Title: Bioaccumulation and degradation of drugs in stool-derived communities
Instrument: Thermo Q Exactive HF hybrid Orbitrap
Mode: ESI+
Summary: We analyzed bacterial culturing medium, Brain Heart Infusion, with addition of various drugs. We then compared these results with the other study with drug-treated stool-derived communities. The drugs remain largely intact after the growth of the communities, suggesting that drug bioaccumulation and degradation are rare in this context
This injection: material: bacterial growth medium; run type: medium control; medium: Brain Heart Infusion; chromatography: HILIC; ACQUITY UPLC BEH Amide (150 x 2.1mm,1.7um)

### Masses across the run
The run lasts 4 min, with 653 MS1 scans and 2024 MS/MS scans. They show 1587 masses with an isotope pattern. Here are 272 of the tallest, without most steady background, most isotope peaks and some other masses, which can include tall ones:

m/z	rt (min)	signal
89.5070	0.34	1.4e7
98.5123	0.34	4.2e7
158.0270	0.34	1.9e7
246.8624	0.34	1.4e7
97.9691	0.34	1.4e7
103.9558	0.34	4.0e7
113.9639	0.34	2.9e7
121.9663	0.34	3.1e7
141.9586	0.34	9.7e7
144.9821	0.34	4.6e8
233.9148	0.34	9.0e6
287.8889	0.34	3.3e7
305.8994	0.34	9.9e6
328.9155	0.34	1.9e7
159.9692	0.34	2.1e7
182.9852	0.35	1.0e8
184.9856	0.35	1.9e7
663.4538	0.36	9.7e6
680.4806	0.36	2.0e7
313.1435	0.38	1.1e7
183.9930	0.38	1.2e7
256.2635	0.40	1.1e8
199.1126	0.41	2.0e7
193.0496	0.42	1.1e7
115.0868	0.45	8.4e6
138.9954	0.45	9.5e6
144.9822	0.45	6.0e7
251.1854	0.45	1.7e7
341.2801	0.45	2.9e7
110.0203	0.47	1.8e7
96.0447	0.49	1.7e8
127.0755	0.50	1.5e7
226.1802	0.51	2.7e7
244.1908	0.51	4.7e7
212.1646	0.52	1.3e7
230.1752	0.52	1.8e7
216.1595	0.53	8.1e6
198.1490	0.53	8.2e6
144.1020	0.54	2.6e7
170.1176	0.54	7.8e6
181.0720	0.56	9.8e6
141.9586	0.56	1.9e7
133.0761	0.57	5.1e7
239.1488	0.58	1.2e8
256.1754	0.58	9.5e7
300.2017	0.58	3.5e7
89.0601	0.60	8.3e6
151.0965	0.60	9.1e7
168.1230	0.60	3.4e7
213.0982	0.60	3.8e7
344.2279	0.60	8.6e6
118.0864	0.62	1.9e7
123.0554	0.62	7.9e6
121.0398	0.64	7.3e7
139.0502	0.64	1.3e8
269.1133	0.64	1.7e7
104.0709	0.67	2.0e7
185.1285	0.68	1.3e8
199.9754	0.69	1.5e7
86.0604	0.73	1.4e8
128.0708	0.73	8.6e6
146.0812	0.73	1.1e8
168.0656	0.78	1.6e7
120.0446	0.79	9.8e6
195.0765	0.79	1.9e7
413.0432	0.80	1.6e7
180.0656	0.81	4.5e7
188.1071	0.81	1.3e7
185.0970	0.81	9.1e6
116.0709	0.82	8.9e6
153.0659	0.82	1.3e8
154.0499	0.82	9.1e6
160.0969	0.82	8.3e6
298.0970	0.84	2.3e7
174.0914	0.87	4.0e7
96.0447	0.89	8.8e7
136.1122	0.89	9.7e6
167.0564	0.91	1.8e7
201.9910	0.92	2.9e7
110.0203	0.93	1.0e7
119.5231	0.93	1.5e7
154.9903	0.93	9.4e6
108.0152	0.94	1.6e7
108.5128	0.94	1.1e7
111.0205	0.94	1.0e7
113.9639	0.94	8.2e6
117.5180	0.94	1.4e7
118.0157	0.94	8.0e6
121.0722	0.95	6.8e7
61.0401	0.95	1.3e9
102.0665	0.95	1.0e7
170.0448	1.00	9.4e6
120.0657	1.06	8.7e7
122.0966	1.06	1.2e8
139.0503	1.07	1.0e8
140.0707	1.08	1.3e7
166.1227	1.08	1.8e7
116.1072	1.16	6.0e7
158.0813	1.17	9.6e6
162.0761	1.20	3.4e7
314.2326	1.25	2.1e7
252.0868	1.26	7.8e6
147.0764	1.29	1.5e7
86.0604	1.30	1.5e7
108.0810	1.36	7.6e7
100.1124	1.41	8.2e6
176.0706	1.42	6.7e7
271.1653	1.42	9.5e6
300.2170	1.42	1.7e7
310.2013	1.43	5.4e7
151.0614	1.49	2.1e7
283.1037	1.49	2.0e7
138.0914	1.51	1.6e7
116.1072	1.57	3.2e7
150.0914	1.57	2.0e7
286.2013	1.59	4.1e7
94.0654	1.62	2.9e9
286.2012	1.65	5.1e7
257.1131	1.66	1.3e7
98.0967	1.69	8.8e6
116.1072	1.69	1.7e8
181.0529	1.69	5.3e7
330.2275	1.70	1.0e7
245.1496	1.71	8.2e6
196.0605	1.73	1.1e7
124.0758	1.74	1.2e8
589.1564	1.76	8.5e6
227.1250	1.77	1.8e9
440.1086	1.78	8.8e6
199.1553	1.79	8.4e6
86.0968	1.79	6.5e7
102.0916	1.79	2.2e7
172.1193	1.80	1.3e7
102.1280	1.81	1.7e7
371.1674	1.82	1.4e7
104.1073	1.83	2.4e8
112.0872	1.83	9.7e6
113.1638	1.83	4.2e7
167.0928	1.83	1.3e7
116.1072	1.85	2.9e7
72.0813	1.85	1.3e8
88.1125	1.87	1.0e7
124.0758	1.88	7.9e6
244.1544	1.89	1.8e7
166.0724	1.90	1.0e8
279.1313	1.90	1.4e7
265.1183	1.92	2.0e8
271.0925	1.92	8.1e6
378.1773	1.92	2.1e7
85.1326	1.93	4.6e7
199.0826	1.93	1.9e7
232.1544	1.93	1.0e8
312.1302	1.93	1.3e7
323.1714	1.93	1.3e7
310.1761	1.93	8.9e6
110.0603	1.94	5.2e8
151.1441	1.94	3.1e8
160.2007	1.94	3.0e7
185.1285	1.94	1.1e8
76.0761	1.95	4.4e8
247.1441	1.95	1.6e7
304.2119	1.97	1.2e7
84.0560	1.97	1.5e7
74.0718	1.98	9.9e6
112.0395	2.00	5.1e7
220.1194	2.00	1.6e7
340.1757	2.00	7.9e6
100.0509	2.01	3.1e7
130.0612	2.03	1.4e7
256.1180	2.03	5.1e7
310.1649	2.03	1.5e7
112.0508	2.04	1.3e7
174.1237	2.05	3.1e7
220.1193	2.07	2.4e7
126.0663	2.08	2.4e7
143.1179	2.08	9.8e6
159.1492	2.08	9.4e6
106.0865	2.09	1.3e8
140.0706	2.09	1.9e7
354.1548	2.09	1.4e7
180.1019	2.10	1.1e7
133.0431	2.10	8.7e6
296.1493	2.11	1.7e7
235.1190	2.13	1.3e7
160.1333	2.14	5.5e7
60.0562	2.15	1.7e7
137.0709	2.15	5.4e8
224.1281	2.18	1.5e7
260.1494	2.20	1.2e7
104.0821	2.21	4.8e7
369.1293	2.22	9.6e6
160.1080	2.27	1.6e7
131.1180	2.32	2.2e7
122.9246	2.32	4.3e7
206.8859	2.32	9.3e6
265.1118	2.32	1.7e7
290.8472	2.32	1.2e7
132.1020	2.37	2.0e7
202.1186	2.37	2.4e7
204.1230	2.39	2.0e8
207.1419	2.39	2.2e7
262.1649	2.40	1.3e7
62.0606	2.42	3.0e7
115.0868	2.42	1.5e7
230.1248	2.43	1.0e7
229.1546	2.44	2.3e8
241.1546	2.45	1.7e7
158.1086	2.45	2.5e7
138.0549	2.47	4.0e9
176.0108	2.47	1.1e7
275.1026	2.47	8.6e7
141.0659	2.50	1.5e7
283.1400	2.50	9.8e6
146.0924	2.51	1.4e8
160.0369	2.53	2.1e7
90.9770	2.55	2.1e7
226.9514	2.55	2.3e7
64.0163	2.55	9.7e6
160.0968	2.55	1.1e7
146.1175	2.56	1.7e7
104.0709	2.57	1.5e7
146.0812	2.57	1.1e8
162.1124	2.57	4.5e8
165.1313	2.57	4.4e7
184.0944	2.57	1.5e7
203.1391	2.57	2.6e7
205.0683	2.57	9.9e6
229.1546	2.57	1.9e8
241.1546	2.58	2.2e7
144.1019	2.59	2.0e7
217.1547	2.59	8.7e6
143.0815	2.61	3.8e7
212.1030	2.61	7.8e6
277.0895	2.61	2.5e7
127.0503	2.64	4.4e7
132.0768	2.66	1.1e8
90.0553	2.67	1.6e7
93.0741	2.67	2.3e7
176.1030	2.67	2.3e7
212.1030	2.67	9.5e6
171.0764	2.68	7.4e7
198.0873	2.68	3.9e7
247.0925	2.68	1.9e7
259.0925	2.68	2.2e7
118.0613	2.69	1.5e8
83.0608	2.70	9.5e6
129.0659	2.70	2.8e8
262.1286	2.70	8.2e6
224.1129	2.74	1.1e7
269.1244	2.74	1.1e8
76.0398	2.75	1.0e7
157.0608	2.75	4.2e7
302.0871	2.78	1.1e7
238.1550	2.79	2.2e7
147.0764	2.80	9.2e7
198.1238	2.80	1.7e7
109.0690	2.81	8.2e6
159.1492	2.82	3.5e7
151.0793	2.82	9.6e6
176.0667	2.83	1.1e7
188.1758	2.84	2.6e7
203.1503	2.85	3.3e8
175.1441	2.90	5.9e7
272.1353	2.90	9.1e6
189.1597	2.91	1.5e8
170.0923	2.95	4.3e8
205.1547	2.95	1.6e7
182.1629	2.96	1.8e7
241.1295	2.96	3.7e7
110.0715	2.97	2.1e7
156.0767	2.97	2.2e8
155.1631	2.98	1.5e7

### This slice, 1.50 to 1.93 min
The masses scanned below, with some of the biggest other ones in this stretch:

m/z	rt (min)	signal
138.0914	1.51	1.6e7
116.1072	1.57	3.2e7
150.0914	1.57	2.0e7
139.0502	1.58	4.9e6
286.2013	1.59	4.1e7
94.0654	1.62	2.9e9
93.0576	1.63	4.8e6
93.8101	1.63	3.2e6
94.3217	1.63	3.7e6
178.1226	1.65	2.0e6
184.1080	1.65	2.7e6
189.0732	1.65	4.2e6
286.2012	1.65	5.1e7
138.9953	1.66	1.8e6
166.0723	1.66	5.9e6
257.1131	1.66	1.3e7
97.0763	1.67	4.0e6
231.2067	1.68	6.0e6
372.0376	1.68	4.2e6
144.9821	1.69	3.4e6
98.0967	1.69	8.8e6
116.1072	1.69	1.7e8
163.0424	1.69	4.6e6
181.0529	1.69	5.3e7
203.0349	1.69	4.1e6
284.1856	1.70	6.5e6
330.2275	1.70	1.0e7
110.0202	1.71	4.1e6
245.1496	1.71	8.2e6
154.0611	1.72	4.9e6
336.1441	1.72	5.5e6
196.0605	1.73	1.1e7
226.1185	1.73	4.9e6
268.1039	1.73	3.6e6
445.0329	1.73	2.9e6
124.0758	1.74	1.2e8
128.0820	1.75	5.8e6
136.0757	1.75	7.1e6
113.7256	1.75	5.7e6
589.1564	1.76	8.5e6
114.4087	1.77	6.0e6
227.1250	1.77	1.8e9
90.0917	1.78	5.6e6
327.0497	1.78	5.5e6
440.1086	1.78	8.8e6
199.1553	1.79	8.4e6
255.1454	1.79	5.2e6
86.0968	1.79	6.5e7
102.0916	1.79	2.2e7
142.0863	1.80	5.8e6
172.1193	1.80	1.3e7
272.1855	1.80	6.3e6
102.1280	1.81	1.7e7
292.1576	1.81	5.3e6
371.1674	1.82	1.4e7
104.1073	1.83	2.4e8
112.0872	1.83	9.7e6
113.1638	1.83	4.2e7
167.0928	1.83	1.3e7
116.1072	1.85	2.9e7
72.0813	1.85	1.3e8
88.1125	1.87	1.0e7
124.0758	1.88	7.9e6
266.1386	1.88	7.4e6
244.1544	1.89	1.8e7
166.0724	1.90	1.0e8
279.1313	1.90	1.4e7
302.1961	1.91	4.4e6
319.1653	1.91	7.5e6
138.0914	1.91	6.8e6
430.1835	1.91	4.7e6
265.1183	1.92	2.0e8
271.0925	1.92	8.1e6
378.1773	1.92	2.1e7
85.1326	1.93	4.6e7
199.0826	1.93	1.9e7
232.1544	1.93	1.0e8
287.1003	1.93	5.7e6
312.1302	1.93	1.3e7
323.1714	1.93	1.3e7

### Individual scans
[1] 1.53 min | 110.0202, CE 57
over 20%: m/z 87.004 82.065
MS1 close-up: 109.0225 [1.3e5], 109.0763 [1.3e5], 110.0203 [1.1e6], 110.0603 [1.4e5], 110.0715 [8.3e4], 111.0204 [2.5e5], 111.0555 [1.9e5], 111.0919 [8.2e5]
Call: Likely inorganic or metal-containing ion. A better scan would help confirm this.

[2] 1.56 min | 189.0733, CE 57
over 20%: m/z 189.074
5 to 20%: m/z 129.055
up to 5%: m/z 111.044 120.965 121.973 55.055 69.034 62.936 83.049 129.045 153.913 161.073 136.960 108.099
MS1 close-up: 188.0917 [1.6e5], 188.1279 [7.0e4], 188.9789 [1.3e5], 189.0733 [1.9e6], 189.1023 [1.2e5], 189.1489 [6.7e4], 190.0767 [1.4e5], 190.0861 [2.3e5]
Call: Ion formula C6H14NaO5+; adduct and structure open. Another ion of the same compound would help confirm this.

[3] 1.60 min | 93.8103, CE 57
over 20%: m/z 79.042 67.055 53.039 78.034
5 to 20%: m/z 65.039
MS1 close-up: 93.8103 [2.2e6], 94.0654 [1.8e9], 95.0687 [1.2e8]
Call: No confident formula. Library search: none. The spectrum may be mixed.

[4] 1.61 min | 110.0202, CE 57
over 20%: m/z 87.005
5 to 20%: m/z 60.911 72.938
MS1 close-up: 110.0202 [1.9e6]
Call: Likely inorganic or metal-containing ion. A better scan would help confirm this.

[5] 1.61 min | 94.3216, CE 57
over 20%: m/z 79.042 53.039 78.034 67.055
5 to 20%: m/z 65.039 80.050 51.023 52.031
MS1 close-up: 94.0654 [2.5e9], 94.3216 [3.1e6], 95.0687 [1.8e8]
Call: No confident formula. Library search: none. The spectrum may be mixed.

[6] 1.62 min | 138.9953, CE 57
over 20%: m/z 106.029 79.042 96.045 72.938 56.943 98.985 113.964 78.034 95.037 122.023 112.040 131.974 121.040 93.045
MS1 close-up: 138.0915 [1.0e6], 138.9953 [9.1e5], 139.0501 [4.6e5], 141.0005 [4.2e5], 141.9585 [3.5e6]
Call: No confident formula. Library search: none.

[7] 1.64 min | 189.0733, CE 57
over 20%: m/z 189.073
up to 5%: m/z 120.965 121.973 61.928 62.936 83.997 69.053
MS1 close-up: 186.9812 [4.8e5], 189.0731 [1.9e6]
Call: Ion formula C6H14NaO5+; adduct and structure open. Another ion of the same compound would help confirm this.

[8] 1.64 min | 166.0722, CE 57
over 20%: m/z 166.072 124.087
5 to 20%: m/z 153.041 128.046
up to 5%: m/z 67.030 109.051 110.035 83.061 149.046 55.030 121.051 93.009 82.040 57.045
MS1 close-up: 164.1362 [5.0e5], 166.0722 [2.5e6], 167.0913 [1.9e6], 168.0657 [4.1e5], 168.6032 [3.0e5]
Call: C6H8N5O+; most likely C6H7N5O as [M+H]+. No structure assigned.

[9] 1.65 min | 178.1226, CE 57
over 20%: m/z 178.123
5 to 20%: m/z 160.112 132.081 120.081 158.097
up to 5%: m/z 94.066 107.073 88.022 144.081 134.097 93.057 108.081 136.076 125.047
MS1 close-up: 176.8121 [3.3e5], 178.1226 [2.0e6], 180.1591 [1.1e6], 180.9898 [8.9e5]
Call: C11H16NO+; most likely C11H15NO as [M+H]+. No structure assigned. Class: Pyridines and derivatives.
Assigned peaks:
- 94.066 C6H8N+ loss of C5H8O
- 107.073 C7H9N+•
- 108.081 C7H10N+ loss of C4H6O
- 120.081 C8H10N+ loss of C3H6O
- 132.081 C9H10N+ loss of C2H6O
- 134.097 C9H12N+ loss of C2H4O
- 136.076 C8H10NO+ loss of C3H6
- 144.081 C10H10N+
- 160.112 C11H14N+ loss of H2O
- 178.123 C11H16NO+ (precursor)

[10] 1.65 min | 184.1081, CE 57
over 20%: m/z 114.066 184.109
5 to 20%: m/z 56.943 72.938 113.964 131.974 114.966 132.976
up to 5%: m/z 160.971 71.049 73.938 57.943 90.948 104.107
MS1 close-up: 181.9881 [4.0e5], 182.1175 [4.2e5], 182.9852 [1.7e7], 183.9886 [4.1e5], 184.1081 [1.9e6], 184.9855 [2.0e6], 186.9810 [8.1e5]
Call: Best ion formula, uncertain: C8H14N3O2+.
Assigned peaks:
- 71.049 C4H7O+
- 114.066 C4H8N3O+ loss of C4H6O
- 184.109 C8H14N3O2+ (precursor)

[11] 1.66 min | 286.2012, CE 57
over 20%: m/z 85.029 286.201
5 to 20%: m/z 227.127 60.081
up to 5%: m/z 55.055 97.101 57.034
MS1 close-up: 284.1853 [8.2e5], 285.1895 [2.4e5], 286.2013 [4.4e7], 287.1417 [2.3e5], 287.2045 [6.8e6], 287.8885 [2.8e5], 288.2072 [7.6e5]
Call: Ion formula C15H28NO4+; adduct and structure open. Class: Fatty Acyls.
Assigned peaks:
- 55.055 C4H7+
- 60.081 C3H10N+
- 85.029 C4H5O2+
- 227.127 C12H19O4+ loss of C3H9N
- 286.201 C15H28NO4+ (precursor)

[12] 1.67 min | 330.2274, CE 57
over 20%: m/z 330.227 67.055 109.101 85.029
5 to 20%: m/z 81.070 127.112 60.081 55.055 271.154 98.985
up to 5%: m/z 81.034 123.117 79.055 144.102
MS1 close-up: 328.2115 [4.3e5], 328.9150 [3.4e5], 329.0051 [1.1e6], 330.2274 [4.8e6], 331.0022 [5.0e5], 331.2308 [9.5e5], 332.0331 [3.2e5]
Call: Lipid: CAR 10:1;O (C17H31NO5, [M+H]+).
Assigned peaks:
- 55.055 C4H7+
- 60.081 C3H10N+
- 67.055 C5H7+
- 79.055 C6H7+
- 81.034 C5H5O+
- 81.070 C6H9+
- 85.029 C4H5O2+
- 109.101 C8H13+
- 123.117 C9H15+
- 127.112 C8H15O+
- 144.102 C7H14NO2+
- 271.154 C14H23O5+ loss of C3H9N
- 330.227 C17H32NO5+ (precursor)

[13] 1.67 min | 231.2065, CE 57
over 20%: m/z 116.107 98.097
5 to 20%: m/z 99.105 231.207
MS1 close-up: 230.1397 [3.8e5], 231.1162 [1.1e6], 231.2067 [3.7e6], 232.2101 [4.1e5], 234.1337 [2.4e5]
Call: Best ion formula, uncertain: C12H27N2O2+. Class: Carboxylic acids and derivatives.
Assigned peaks:
- 98.097 C6H12N+
- 116.107 C6H14NO+
- 231.207 C12H27N2O2+ (precursor)

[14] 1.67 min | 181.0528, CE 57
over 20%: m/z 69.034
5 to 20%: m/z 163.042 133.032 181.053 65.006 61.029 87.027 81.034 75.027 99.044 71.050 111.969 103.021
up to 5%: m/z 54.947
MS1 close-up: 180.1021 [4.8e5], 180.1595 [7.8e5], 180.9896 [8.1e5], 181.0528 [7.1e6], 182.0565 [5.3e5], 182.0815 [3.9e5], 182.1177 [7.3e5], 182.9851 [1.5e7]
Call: C6H13O4S+; most likely C6H12O4S as [M+H]+. No structure assigned.
Assigned peaks:
- 61.029 C2H5O2+
- 65.006 CH5OS+
- 69.034 C4H5O+
- 71.050 C4H7O+
- 75.027 C3H7S+
- 81.034 C5H5O+
- 87.027 C4H7S+ loss of C2H6O4
- 99.044 C5H7O2+
- 103.021 C4H7OS+ loss of C2H6O3
- 133.032 C5H9O2S+ loss of CH4O2
- 163.042 C6H11O3S+ loss of H2O
- 181.053 C6H13O4S+ (precursor)

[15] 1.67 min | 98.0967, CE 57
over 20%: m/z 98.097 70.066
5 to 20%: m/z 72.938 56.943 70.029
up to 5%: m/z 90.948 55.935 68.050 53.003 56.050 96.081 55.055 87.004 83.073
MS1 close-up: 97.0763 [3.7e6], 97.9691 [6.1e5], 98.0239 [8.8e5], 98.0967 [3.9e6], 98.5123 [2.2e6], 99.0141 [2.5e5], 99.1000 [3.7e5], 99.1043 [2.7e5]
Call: Comes out with scan 13, whose fragments include this mass, so it may be a piece formed before the scan. Going by this scan only: Ion formula C6H12N+; adduct and structure open.
Structure candidates, most likely first:
- epolamine, OCCN1CCCC1 as [M+H-H2O]+, p=0.16
- 1-ethyl-3,4-dihydro-2H-pyrrol-1-ium, CC[N+]1=CCCC1 as [M]+, p=0.03
- 1-ethylpyrrolidin-2-ol, CCN1CCCC1O as [M+H-H2O]+, p=0.03
- something else, p=0.78
Assigned peaks:
- 68.050 C4H6N+ loss of C2H6
- 70.066 C4H8N+ loss of C2H4
- 98.097 C6H12N+ (precursor)

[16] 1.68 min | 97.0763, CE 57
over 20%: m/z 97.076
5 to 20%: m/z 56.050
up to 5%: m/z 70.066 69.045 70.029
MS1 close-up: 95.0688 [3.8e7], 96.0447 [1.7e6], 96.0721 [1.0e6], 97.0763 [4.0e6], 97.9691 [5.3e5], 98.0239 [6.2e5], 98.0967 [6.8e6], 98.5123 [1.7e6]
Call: Ion formula C5H9N2+; adduct and structure open.
Assigned peaks:
- 56.050 C3H6N+ loss of C2H3N
- 70.066 C4H8N+ loss of HCN
- 97.076 C5H9N2+ (precursor)

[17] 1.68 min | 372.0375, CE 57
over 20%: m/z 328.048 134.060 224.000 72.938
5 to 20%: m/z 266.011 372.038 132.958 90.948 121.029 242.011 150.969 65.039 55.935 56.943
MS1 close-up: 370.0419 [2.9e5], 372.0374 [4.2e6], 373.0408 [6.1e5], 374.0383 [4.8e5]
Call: Mass differences fit CO2 to 328.048. By mass alone: 134.060 C8H8NO+, 65.039 C5H5+. Ranked ion formulas (unconfirmed): C12H17NNaO7P2+, score 0.20. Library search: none.

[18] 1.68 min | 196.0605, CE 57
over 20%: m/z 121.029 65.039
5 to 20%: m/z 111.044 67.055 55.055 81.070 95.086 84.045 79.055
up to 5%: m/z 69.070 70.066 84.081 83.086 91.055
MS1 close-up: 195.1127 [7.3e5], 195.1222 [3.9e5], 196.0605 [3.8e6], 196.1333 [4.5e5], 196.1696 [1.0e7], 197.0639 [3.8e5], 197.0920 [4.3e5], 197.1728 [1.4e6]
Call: Ion formula C9H10NO4+; adduct and structure open.
Assigned peaks:
- 55.055 C4H7+
- 65.039 C5H5+
- 67.055 C5H7+
- 79.055 C6H7+
- 81.070 C6H9+
- 84.045 C4H6NO+
- 111.044 C6H7O2+ loss of C3H3NO2
- 121.029 C7H5O2+ loss of C2H5NO2

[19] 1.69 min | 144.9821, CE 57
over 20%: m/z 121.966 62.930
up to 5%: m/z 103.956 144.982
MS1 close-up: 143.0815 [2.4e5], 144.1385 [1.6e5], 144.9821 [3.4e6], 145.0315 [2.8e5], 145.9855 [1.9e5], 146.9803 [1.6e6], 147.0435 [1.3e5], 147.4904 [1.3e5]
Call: Likely inorganic or metal-containing ion.

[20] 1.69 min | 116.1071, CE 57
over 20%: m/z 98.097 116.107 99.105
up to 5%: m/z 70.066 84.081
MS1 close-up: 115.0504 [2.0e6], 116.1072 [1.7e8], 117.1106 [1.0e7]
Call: Ion formula C6H14NO+; adduct and structure open.
Assigned peaks:
- 70.066 C4H8N+ loss of C2H6O
- 98.097 C6H12N+ loss of H2O
- 116.107 C6H14NO+ (precursor)

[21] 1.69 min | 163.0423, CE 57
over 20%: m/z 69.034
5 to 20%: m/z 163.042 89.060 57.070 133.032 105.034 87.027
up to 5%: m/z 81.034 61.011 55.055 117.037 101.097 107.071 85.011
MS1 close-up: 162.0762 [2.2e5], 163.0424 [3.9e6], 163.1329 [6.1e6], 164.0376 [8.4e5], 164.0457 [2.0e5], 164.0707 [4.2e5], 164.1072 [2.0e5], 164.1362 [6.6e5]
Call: Appears at about the same time as scan 14, and the two masses fit one molecule, C6H12O4S, as [M+H]+ there and [M+H-H2O]+ here. The ion is then C6H11O3S+.
Assigned peaks:
- 57.070 C4H9+
- 61.011 C2H5S+
- 69.034 C4H5O+ loss of C2H6O2S
- 81.034 C5H5O+
- 87.027 C4H7S+ loss of C2H4O3
- 89.060 C4H9O2+ loss of C2H2OS
- 133.032 C5H9O2S+ loss of CH2O
- 163.042 C6H11O3S+ (precursor)

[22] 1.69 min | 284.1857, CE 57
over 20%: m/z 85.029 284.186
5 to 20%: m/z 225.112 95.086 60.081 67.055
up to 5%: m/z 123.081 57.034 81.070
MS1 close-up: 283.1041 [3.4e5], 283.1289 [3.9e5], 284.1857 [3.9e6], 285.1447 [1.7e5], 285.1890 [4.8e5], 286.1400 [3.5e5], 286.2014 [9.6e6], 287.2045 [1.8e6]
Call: Fragments are those of a acylcarnitine. Mass fits CAR 8:2, C15H25NO4, as [M+H]+.
Assigned peaks:
- 60.081 C3H10N+
- 67.055 C5H7+
- 85.029 C4H5O2+
- 95.086 C7H11+
- 123.081 C8H11O+
- 225.112 C12H17O4+ loss of C3H9N
- 284.186 C15H26NO4+ (precursor)

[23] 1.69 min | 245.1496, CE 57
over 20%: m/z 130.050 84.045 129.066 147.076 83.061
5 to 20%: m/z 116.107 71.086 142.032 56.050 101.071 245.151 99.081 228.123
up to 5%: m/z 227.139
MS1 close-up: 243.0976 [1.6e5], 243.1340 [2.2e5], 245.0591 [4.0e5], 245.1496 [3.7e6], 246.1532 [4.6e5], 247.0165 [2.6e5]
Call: [M+H]+ of C11H20N2O4; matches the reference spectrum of CCCCCC(=O)NC(CCC(N)=O)C(=O)O.
Assigned peaks:
- 71.086 C5H11+ (*CCCCC)
- 83.061 C4H7N2+
- 84.045 C4H6NO+
- 99.081 C6H11O+ (*C(=O)CCCCC)
- 101.071 C4H9N2O+
- 116.107 C6H14NO+ (*NC(=O)CCCCC)
- 129.066 C5H9N2O2+
- 130.050 C5H8NO3+ (*C(CCC(N)=O)C(=O)O)
- 147.076 C5H11N2O3+ (*NC(CCC(N)=O)C(=O)O)
- 227.139 C11H19N2O3+ loss of H2O
- 228.123 C11H18NO4+ loss of NH3
- 245.151 C11H21N2O4+ (precursor)

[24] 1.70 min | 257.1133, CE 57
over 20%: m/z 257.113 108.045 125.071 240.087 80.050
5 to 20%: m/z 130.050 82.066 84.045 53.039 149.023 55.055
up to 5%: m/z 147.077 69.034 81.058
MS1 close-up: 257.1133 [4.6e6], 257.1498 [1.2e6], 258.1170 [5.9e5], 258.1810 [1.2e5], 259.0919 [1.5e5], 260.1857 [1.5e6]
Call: Ion formula C11H17N2O5+; adduct and structure open.
Structure candidates for C11H16N2O5 [M+H]+, most likely first:
- 1-(beta-Ribofuranosyl)-1,4-dihydronicotinamide, NC(=O)C1=CN(C2OC(CO)C(O)C2O)C=CC1, p=0.52
- something else, p=0.48
Assigned peaks:
- 53.039 C4H5+
- 55.055 C4H7+
- 69.034 C4H5O+
- 80.050 C5H6N+
- 82.066 C5H8N+
- 84.045 C4H6NO+
- 108.045 C6H6NO+
- 125.071 C6H9N2O+
- 130.050 C5H8NO3+
- 147.077 C5H11N2O3+
- 149.023 C8H5O3+
- 240.087 C11H14NO5+ loss of NH3
- 257.113 C11H17N2O5+ (precursor)

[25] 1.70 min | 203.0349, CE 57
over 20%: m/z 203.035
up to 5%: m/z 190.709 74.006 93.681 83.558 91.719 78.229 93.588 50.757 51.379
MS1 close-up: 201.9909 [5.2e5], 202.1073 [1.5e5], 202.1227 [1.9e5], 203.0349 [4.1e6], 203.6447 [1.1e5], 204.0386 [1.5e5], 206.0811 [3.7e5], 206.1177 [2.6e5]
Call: Elutes with scan 14, and the two masses fit one molecule, C6H12O4S, as [M+H]+ there and [M+Na]+ here. So this ion is probably C6H12NaO4S+.

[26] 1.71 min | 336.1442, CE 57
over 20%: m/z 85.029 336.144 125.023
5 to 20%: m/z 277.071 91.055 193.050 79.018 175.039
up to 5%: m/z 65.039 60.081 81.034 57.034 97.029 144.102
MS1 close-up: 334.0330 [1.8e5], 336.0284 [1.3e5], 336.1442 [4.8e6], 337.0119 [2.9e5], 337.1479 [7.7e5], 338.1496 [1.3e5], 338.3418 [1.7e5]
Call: Ion formula C17H22NO6+; adduct and structure open.
Assigned peaks:
- 60.081 C3H10N+
- 65.039 C5H5+
- 79.018 C5H3O+
- 85.029 C4H5O2+
- 91.055 C7H7+
- 125.023 C6H5O3+
- 175.039 C10H7O3+
- 193.050 C10H9O4+
- 277.071 C14H13O6+ loss of C3H9N
- 336.144 C17H22NO6+ (precursor)

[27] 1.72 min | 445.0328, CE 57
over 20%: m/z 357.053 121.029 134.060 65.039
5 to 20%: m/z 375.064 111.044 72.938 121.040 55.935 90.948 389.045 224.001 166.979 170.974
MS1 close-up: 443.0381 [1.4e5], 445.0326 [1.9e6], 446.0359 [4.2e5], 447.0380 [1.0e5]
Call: By mass alone: 134.060 C8H8NO+, 121.040 C6H5N2O+, 111.044 C6H7O2+, 65.039 C5H5+. No confident formula. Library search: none.

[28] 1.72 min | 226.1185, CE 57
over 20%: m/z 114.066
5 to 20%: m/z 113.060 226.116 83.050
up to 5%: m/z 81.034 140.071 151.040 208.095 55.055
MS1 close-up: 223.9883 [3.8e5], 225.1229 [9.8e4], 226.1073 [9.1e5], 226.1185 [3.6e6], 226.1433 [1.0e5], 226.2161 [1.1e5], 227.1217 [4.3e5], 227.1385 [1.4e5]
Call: Best ion formula, uncertain: C10H16N3O3+.
Assigned peaks:
- 83.050 C5H7O+
- 113.060 C6H9O2+
- 114.066 C4H8N3O+

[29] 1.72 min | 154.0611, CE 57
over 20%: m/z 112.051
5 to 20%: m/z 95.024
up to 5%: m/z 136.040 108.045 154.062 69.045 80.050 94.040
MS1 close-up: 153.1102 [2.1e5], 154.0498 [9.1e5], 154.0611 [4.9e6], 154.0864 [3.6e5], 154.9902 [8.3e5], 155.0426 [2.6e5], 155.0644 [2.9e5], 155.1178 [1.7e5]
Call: Ion formula C6H8N3O2+; adduct and structure open.
Assigned peaks:
- 95.024 C4H3N2O+ loss of C2H5NO
- 112.051 C4H6N3O+ loss of C2H2O
- 154.062 C6H8N3O2+ (precursor)

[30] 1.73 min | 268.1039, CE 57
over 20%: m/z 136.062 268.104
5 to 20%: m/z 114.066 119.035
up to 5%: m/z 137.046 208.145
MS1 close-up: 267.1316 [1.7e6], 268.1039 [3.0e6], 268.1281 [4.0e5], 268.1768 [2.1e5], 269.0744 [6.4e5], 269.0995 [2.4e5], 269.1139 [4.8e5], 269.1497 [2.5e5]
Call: [M+H]+, C10H13N5O4, Nc1ncnc2c1ncn2C1OC(CO)C(O)C1O, Adenosine [level 2]. Compound class: Purine nucleosides.
Assigned peaks:
- 119.035 C5H3N4+
- 136.062 C5H6N5+ protonated adenine
- 137.046 C5H5N4O+
- 268.104 C10H14N5O4+ (precursor)

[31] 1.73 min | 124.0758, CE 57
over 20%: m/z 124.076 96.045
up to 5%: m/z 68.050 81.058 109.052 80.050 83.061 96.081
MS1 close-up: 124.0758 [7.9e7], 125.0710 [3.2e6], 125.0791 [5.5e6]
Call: Ion formula C7H10NO+; adduct and structure open.
Assigned peaks:
- 68.050 C4H6N+ loss of C3H4O
- 80.050 C5H6N+ loss of C2H4O
- 96.045 C5H6NO+ loss of C2H4
- 124.076 C7H10NO+ (precursor)

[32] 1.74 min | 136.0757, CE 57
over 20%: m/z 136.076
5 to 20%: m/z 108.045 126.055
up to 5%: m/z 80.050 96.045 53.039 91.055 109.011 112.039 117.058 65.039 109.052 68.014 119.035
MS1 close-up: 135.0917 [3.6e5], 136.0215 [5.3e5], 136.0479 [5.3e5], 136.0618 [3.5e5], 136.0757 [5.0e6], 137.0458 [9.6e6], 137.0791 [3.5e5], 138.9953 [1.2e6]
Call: Ion formula C8H10NO+; adduct and structure open.
Assigned peaks:
- 53.039 C4H5+ loss of C4H5NO
- 65.039 C5H5+ loss of C3H5NO
- 80.050 C5H6N+ loss of C3H4O
- 91.055 C7H7+ loss of CH3NO
- 96.045 C5H6NO+ loss of C3H4
- 108.045 C6H6NO+ loss of C2H4
- 136.076 C8H10NO+ (precursor)

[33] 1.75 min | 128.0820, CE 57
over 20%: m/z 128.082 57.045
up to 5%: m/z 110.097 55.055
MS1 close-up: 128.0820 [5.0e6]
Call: C5H10N3O+; most likely C5H9N3O as [M+H]+. No structure assigned.
Assigned peaks:
- 57.045 C2H5N2+ loss of C3H5NO
- 128.082 C5H10N3O+ (precursor)

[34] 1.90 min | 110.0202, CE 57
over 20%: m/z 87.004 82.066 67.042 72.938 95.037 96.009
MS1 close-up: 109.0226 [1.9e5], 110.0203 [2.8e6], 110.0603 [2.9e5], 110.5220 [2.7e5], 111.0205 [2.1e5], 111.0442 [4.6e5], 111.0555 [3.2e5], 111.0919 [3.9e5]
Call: Likely inorganic or metal-containing ion. A better scan would help confirm this.

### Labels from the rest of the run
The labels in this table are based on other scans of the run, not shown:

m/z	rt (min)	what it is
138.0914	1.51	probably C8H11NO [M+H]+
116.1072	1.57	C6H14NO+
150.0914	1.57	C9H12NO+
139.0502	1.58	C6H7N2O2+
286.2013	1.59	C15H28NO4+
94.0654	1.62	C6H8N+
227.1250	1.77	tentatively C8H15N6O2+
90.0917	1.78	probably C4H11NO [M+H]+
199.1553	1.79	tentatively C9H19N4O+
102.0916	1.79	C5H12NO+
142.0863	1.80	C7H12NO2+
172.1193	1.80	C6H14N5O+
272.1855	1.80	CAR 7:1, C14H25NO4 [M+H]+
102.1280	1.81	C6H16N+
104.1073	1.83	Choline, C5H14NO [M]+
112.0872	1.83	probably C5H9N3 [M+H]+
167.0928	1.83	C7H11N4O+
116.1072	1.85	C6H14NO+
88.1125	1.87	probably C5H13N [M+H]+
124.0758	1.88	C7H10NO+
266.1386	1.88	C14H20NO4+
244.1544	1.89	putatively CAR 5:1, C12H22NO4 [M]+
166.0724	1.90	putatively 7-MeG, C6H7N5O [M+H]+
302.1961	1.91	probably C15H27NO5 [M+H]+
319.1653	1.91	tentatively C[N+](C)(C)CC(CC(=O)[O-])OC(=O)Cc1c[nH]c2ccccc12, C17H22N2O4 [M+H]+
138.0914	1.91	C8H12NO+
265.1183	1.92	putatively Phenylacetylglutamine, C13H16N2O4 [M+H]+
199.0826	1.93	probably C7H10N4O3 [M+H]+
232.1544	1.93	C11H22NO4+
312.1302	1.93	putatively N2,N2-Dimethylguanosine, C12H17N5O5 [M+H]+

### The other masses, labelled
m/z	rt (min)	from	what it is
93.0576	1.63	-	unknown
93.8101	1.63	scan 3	unknown
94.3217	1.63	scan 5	unknown
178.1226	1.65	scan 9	probably C11H15NO [M+H]+
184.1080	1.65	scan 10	tentatively C8H14N3O2+
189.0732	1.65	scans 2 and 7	probably C6H14NaO5+
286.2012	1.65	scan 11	C15H28NO4+
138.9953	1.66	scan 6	unknown
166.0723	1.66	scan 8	probably C6H7N5O [M+H]+
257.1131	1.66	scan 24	C11H17N2O5+
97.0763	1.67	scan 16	C5H9N2+
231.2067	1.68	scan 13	tentatively C12H27N2O2+
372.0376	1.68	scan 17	unknown
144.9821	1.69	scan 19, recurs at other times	probably an inorganic or metal-containing ion (perhaps background, or a peak's tail)
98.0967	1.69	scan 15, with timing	C6H12N+, probably an in-source fragment of the molecule that gives 116.1072 (C6H14NO+)
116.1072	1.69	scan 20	C6H14NO+
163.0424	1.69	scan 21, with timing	probably [M+H-H2O]+ of the molecule that gives 181.0529 (C6H12O4S)
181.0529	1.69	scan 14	probably C6H12O4S [M+H]+
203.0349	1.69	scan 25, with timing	probably [M+Na]+ of the molecule that gives 181.0529 (C6H12O4S)
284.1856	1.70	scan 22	CAR 8:2, C15H25NO4 [M+H]+
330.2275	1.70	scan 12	CAR 10:1;O, C17H31NO5 [M+H]+
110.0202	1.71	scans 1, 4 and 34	probably an inorganic or metal-containing ion
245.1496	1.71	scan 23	putatively CCCCCC(=O)NC(CCC(N)=O)C(=O)O, C11H20N2O4 [M+H]+
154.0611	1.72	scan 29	C6H8N3O2+
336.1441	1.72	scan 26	C17H22NO6+
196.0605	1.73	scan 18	C9H10NO4+
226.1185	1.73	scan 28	tentatively C10H16N3O3+
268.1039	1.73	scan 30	putatively Adenosine, C10H13N5O4 [M+H]+
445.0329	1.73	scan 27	unknown
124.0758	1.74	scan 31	C7H10NO+
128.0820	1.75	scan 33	probably C5H9N3O [M+H]+
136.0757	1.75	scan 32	C8H10NO+
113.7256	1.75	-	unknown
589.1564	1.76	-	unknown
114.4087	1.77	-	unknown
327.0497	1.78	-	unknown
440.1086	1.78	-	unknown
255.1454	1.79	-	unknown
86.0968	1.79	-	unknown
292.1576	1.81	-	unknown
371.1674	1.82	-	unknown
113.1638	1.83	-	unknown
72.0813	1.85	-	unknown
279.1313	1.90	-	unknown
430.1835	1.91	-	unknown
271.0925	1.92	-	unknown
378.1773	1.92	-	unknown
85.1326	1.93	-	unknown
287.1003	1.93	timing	probably [M+Na]+ of the molecule that gives 265.1183 (putatively Phenylacetylglutamine)
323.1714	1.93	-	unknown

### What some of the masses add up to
- At 1.69 min, 3 masses probably come from one molecule, C6H12O4S: 181.0529 [M+H]+, 203.0349 [M+Na]+ and 163.0424 [M+H-H2O]+.
- At 1.92 min, 2 masses probably come from one molecule, putatively Phenylacetylglutamine (C13H16N2O4): 265.1183 [M+H]+ and 287.1003 [M+Na]+.